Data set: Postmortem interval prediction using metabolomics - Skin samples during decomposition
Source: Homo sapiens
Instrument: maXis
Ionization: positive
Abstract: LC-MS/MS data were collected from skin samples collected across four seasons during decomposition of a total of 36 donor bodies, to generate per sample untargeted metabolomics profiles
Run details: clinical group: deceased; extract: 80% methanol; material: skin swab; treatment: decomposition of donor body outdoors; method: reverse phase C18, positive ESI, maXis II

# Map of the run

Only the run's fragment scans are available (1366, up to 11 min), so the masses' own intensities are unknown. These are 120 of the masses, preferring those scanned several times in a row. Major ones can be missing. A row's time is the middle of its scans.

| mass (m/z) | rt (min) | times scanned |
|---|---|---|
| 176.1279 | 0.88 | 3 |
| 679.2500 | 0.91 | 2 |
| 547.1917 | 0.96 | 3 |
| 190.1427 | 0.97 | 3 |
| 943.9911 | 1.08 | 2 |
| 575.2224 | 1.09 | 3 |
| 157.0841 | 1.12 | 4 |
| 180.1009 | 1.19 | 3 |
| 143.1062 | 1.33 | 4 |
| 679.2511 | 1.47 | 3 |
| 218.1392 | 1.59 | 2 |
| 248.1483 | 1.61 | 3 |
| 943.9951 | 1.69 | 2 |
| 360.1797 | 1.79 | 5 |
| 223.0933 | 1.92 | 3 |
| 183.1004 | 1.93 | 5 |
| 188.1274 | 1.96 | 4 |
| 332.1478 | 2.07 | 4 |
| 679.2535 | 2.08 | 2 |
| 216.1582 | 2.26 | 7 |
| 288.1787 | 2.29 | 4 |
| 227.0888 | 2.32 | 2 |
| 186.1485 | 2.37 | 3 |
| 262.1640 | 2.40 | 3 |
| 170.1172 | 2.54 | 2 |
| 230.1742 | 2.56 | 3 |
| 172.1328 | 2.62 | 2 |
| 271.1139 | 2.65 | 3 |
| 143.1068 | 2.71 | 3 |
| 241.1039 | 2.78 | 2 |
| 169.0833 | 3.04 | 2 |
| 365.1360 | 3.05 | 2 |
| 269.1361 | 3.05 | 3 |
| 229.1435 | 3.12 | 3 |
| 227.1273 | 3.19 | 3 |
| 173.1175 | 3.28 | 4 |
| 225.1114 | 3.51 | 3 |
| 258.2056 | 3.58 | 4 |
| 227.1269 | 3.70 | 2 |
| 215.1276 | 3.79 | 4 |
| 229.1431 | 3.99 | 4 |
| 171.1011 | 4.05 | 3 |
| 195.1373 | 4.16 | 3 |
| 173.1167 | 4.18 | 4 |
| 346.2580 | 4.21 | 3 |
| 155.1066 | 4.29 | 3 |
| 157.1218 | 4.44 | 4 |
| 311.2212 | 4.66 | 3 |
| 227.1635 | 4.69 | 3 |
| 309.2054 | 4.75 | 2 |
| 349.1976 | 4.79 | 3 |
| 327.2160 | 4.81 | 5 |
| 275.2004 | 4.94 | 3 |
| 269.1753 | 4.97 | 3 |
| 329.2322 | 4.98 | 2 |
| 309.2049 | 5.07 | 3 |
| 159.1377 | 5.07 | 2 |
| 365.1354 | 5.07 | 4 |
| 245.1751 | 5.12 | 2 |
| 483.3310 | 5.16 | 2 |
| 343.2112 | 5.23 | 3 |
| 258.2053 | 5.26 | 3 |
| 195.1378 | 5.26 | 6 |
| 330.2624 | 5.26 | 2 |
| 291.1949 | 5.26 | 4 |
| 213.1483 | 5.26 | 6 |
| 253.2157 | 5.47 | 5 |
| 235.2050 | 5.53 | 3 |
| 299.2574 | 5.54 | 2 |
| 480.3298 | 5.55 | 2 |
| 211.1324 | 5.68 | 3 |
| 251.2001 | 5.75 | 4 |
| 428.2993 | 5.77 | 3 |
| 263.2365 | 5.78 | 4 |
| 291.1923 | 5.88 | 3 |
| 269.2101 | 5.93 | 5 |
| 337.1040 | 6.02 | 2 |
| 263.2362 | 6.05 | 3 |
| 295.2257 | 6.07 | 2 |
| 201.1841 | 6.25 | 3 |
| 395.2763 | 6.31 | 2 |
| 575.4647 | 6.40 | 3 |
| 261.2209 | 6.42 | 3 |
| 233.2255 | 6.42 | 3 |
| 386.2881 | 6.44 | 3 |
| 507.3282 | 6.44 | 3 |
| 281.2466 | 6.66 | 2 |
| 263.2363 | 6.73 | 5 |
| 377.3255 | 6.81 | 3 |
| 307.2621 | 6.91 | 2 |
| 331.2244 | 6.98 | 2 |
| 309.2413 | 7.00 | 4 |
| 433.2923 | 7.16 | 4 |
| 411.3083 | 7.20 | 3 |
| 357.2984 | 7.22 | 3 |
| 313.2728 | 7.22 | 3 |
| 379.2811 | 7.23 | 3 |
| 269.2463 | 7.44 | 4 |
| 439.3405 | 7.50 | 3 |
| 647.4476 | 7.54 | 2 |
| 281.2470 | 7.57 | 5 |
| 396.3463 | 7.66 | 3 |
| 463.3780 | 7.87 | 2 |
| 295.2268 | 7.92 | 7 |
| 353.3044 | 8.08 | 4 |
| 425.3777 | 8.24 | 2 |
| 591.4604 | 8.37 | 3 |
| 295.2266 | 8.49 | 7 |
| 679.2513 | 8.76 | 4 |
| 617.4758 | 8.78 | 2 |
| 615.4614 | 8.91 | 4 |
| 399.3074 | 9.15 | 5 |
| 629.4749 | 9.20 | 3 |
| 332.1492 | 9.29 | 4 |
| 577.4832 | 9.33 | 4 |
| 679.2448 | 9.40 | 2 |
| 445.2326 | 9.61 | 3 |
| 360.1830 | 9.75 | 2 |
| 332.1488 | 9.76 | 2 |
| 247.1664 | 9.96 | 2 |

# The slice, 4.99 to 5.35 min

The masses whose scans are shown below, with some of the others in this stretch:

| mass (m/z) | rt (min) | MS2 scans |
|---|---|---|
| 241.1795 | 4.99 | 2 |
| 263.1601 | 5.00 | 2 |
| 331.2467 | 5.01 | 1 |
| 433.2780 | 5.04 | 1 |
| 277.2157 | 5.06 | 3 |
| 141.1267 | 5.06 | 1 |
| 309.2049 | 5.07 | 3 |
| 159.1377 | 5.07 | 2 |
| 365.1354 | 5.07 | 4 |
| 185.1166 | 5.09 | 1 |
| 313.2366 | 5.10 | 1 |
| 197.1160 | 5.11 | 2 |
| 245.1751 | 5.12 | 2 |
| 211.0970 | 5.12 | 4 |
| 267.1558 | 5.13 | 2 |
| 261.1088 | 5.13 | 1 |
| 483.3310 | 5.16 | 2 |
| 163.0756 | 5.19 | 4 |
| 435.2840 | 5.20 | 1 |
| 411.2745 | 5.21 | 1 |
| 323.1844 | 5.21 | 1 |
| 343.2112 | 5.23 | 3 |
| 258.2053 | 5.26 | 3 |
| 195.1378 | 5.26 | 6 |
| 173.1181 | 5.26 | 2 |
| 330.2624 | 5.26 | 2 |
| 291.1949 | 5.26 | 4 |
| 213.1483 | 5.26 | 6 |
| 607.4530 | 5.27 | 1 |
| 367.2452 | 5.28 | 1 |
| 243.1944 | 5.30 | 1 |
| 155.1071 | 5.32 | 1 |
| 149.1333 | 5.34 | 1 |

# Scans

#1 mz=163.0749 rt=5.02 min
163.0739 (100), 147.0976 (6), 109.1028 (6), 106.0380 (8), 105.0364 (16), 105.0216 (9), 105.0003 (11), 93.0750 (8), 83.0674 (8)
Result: The ion is C10H11O2+. A better scan would help confirm this.

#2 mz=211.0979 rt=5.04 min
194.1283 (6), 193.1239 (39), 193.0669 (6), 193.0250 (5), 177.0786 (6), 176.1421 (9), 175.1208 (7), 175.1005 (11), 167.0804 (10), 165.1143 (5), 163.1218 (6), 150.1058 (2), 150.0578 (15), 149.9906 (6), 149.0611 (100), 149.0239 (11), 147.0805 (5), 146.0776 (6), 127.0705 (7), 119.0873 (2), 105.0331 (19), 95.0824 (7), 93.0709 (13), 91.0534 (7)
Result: Likely formula C11H14O4 ([M+H]+, ion C11H15O4+). A better scan would help confirm this. Confidence 0.73.
Peaks:
91.0534 C7H7+
93.0709 C7H9+
105.0331 C7H5O+
147.0805 C10H11O+ (CH2O2 + H2O lost)
149.0239 C8H5O3+
149.0611 C9H9O2+ (C2H6O2 lost)

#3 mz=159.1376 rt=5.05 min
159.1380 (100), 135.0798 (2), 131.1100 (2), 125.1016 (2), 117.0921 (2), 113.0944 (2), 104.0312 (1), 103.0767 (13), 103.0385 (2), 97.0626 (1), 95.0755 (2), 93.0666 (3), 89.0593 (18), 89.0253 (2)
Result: Likely formula C9H18O2 ([M+H]+, ion C9H19O2+). A better scan would help confirm this. Confidence 0.93.
Ranked candidates for C9H18O2 [M+H]+:
7-methyloctanoic acid, CC(C)CCCCCC(=O)O: 0.09
Perlargonic acid, CCCCCCCCC(=O)O: 0.06
4-Methyl-octanoic Acid, CCCCC(C)CCC(=O)O: 0.05
2-methyloctanoic acid, CCCCCCC(C)C(=O)O: 0.04
6-methyloctanoic acid, CCC(C)CCCCC(=O)O: 0.03
something else: 0.73
Peaks:
103.0767 C5H11O2+ (C4H8 lost)
113.0944 C7H13O+ (C2H6O lost)
117.0921 C6H13O2+ (C3H6 lost)
159.1380 C9H19O2+ (precursor)

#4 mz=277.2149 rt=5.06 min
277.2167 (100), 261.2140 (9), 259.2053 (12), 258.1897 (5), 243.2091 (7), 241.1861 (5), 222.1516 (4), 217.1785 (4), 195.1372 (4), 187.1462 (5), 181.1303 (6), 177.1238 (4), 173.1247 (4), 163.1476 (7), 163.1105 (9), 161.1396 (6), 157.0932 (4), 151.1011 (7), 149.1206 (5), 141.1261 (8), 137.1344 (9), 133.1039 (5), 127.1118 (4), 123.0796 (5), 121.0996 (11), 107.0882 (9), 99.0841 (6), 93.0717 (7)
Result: Ion formula probably C18H29O2+.

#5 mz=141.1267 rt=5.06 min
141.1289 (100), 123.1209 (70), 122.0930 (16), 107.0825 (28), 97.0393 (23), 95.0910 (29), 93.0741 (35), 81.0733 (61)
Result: Ion formula probably C9H17O+.

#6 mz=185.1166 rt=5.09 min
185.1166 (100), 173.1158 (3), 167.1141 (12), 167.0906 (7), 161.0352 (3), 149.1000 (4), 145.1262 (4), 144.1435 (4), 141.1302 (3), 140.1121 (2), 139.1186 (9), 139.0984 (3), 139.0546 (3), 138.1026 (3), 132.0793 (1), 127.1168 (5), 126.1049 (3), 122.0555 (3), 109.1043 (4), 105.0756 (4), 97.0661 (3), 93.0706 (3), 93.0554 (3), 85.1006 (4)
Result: The ion is C10H17O3+. A better scan would help confirm this.

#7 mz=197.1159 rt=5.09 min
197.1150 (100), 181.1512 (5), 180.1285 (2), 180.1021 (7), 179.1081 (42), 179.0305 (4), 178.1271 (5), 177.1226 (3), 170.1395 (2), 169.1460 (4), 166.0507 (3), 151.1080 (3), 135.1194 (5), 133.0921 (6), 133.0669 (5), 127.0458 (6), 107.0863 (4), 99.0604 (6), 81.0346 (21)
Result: Likely formula C11H16O3 ([M+H]+, ion C11H17O3+). A better scan would help confirm this. Confidence 0.79.
Ranked candidates for C11H16O3 [M+H]+:
Loliolide, CC1(C)CC(O)CC2(C)OC(=O)C=C12: 0.24
3-methyl-5-(2H-pyran-3-yl)pentanoic acid, CC(CCC1=CC=COC1)CC(=O)O: 0.11
6,6-dimethyl-8-methylidene-1,4-dioxaspiro[4.5]decan-7-one, C=C1CCC2(OCCO2)C(C)(C)C1=O: 0.04
something else: 0.61
Peaks:
81.0346 C5H5O+
107.0863 C8H11+ (C3H6O3 lost)
179.1081 C11H15O2+ (H2O lost)
197.1150 C11H17O3+ (precursor)

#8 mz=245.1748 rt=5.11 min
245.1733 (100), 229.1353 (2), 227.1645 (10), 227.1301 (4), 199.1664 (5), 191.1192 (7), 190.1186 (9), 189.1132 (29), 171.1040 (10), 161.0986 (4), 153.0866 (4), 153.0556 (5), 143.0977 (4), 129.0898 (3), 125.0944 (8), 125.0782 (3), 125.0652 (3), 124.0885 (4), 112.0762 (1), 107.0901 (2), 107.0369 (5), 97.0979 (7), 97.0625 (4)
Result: The ion is C13H25O4+. A better scan would help confirm this.

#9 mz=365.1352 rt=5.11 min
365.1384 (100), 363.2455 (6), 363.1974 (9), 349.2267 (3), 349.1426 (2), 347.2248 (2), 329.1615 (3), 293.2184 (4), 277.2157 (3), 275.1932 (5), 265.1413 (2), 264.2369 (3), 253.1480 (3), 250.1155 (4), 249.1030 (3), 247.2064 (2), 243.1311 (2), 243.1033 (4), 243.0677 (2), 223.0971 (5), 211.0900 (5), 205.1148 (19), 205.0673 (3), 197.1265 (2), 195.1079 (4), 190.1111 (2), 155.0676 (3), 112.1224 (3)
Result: The ion is C20H22NaO5+. This ion alone may not settle the call.

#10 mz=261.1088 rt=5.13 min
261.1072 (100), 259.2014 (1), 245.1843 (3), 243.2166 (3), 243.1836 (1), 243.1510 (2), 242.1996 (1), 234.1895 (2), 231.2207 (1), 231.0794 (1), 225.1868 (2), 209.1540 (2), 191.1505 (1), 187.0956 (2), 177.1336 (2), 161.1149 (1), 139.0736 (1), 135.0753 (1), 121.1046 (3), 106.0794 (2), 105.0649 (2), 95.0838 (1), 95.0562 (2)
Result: The ion is C13H18NaO4+. This ion alone may not settle the call.

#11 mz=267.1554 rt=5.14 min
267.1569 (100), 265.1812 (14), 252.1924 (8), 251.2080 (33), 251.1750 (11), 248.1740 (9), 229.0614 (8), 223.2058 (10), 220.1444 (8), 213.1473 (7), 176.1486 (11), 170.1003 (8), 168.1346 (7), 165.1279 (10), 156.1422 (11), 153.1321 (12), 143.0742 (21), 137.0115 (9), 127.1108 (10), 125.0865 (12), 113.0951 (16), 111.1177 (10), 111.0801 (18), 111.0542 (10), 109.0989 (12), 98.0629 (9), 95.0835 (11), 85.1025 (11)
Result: Ion formula probably C15H23O4+. A better scan would help confirm this.

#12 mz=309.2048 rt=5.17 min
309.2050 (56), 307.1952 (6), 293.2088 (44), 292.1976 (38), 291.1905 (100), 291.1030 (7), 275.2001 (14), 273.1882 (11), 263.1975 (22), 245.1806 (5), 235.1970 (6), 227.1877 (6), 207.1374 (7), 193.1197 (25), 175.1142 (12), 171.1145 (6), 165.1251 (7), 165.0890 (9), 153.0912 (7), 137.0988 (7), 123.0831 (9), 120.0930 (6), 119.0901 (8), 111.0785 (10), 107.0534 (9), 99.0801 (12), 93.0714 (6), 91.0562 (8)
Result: The ion is C18H29O4+. A better scan would help confirm this.

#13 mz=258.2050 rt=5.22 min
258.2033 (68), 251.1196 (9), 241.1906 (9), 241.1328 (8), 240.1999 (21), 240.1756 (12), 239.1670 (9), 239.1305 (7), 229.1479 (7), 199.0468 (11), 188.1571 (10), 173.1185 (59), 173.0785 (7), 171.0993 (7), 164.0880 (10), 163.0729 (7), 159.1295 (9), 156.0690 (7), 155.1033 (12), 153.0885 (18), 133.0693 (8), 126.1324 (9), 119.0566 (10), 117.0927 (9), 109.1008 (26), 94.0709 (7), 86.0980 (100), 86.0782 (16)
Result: Small ions: 86.0980 C5H12N+. Possible markers: 86.0980 (leucine or isoleucine immonium). Tentative formulas, best first: C14H28NO3+ 0.36.

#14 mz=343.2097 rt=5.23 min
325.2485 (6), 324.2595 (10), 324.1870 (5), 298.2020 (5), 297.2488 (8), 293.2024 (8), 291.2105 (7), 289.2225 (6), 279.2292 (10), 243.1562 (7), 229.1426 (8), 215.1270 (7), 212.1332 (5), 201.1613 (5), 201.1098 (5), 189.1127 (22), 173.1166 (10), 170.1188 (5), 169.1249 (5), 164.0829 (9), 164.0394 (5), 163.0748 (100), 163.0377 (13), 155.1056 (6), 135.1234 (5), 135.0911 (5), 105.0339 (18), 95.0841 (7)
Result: Tentative formulas, best first: C18H31O6+ 0.55. Assuming C18H31O6+: fragment formulas: 229.1426 C12H21O4+, 215.1270 C11H19O4+, 189.1127 C9H17O4+, 173.1166 C9H17O3+, 163.0748 C10H11O2+, 163.0377 C9H7O3+, 155.1056 C9H15O2+, 105.0339 C7H5O+, 95.0841 C7H11+.

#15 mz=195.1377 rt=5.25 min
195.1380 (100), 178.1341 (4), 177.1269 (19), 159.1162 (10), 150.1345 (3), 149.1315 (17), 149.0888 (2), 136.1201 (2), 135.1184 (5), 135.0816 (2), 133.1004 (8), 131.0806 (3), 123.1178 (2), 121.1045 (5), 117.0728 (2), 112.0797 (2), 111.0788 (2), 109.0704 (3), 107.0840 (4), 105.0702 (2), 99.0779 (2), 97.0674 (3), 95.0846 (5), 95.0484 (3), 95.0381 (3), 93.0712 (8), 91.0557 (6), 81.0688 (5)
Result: The ion is C12H19O2+. A better scan would help confirm this. Confidence 0.98.
Peaks:
81.0688 C6H9+
91.0557 C7H7+
93.0712 C7H9+
95.0484 C6H7O+
95.0846 C7H11+
105.0702 C8H9+ (C4H10O2 lost)
107.0840 C8H11+ (C4H8O2 lost)
111.0788 C7H11O+ (C5H8O lost)
123.1178 C9H15+ (C3H4O2 lost)
133.1004 C10H13+ (C2H6O2 lost)
135.0816 C9H11O+ (C3H8O lost)
135.1184 C10H15+ (C2H4O2 lost)
149.1315 C11H17+ (CH2O2 lost)
159.1162 C12H15+ (2 H2O lost)
177.1269 C12H17O+ (H2O lost)
195.1380 C12H19O2+ (precursor)

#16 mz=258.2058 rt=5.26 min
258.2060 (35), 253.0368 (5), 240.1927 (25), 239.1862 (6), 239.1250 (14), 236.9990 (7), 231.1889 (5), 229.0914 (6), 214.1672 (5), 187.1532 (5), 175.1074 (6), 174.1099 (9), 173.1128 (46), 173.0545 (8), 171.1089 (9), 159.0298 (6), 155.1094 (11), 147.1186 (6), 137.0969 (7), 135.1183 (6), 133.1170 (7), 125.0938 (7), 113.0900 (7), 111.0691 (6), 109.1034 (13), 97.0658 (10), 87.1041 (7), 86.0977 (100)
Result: Likely formula C14H27NO3 ([M+H]+, ion C14H28NO3+). Confidence 0.78.
Ranked candidates for C14H27NO3 [M+H]+:
2-(octanoylamino)hexanoic acid, CCCCCCCC(=O)NC(CCCC)C(=O)O: 0.13
2-(6-methylheptanoylamino)hexanoic acid, CCCCC(NC(=O)CCCCC(C)C)C(=O)O: 0.05
something else: 0.82
Peaks:
86.0977 C5H12N+
97.0658 C6H9O+
135.1183 C10H15+
137.0969 C9H13O+
147.1186 C11H15+
258.2060 C14H28NO3+ (precursor)

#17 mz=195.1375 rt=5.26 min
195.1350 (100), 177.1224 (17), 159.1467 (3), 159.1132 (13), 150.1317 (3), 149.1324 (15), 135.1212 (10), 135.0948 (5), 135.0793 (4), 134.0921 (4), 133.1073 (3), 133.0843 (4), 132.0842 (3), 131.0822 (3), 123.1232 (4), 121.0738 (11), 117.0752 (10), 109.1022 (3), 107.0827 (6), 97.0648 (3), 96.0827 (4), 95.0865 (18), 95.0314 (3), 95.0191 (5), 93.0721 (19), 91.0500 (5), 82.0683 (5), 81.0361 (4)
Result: Losses from the precursor: CH2O2 to 149.1324. Small ions: 109.1022 C8H13+, 95.0865 C7H11+.

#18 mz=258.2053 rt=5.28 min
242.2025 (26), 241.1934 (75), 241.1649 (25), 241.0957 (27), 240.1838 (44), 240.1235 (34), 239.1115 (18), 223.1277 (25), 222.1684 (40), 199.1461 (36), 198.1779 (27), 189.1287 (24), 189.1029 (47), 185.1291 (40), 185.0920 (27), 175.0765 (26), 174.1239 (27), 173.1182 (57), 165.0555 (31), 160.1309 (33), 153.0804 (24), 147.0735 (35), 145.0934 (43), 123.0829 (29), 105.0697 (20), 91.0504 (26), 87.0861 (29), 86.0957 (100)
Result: Ion formula probably C14H28NO3+. Much of the strong signal is not assigned to this ion.

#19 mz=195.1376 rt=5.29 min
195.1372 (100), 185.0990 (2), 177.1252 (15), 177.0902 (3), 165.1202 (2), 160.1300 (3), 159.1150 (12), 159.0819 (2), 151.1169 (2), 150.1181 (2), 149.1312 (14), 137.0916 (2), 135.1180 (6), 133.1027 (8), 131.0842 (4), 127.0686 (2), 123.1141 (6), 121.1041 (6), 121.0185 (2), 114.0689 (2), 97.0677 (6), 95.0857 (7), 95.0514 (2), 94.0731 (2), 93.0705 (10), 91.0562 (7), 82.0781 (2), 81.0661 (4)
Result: The ion is C12H19O2+. A better scan would help confirm this.

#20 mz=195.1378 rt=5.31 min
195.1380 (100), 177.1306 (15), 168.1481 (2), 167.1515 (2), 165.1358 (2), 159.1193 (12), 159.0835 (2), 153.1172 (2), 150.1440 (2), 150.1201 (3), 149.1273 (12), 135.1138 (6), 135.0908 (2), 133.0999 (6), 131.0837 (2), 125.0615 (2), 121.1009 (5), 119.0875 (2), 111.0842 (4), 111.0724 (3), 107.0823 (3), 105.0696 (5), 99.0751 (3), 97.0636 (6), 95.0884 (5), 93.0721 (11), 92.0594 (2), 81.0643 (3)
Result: The ion is C12H19O2+.

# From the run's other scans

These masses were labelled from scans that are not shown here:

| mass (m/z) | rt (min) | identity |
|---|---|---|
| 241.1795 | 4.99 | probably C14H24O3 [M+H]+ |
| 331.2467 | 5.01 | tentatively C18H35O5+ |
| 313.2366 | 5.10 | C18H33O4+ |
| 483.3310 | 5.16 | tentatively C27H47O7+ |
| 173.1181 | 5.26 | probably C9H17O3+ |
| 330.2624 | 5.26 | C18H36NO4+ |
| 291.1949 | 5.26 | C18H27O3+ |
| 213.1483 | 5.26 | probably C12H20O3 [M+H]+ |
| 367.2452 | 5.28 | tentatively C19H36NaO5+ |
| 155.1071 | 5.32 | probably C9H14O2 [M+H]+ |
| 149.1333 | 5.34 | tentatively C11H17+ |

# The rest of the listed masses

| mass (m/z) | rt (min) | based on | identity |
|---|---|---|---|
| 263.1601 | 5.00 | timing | probably [M+Na]+ of the molecule that gives 241.1795 (C14H24O3) |
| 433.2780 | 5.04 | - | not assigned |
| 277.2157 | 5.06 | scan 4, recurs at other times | tentatively C18H29O2+ (perhaps background, or a peak's tail) |
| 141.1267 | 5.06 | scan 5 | tentatively C9H17O+ |
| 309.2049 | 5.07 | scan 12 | probably C18H29O4+ |
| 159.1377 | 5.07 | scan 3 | probably C9H18O2 [M+H]+ |
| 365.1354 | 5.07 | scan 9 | probably C20H22NaO5+ |
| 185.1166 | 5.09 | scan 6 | probably C10H17O3+ |
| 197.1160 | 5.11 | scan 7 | probably C11H16O3 [M+H]+ |
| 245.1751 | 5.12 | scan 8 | probably C13H25O4+ |
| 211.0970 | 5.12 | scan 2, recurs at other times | probably C11H14O4 [M+H]+ (perhaps background, or a peak's tail) |
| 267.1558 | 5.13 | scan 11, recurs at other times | tentatively C15H23O4+ (perhaps background, or a peak's tail) |
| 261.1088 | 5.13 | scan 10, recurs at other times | probably C13H18NaO4+ (perhaps background, or a peak's tail) |
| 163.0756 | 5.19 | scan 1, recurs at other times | probably C10H11O2+ (perhaps background, or a peak's tail) |
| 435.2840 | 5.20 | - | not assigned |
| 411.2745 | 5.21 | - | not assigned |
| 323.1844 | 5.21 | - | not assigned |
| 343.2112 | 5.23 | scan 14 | not assigned |
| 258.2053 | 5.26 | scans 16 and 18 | probably C14H27NO3 [M+H]+ |
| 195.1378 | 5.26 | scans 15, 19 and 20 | probably C12H19O2+ |
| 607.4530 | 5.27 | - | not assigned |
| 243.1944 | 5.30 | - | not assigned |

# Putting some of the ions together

- At 4.99 min, 2 masses probably come from one molecule, C14H24O3: 241.1795 [M+H]+ and 263.1601 [M+Na]+.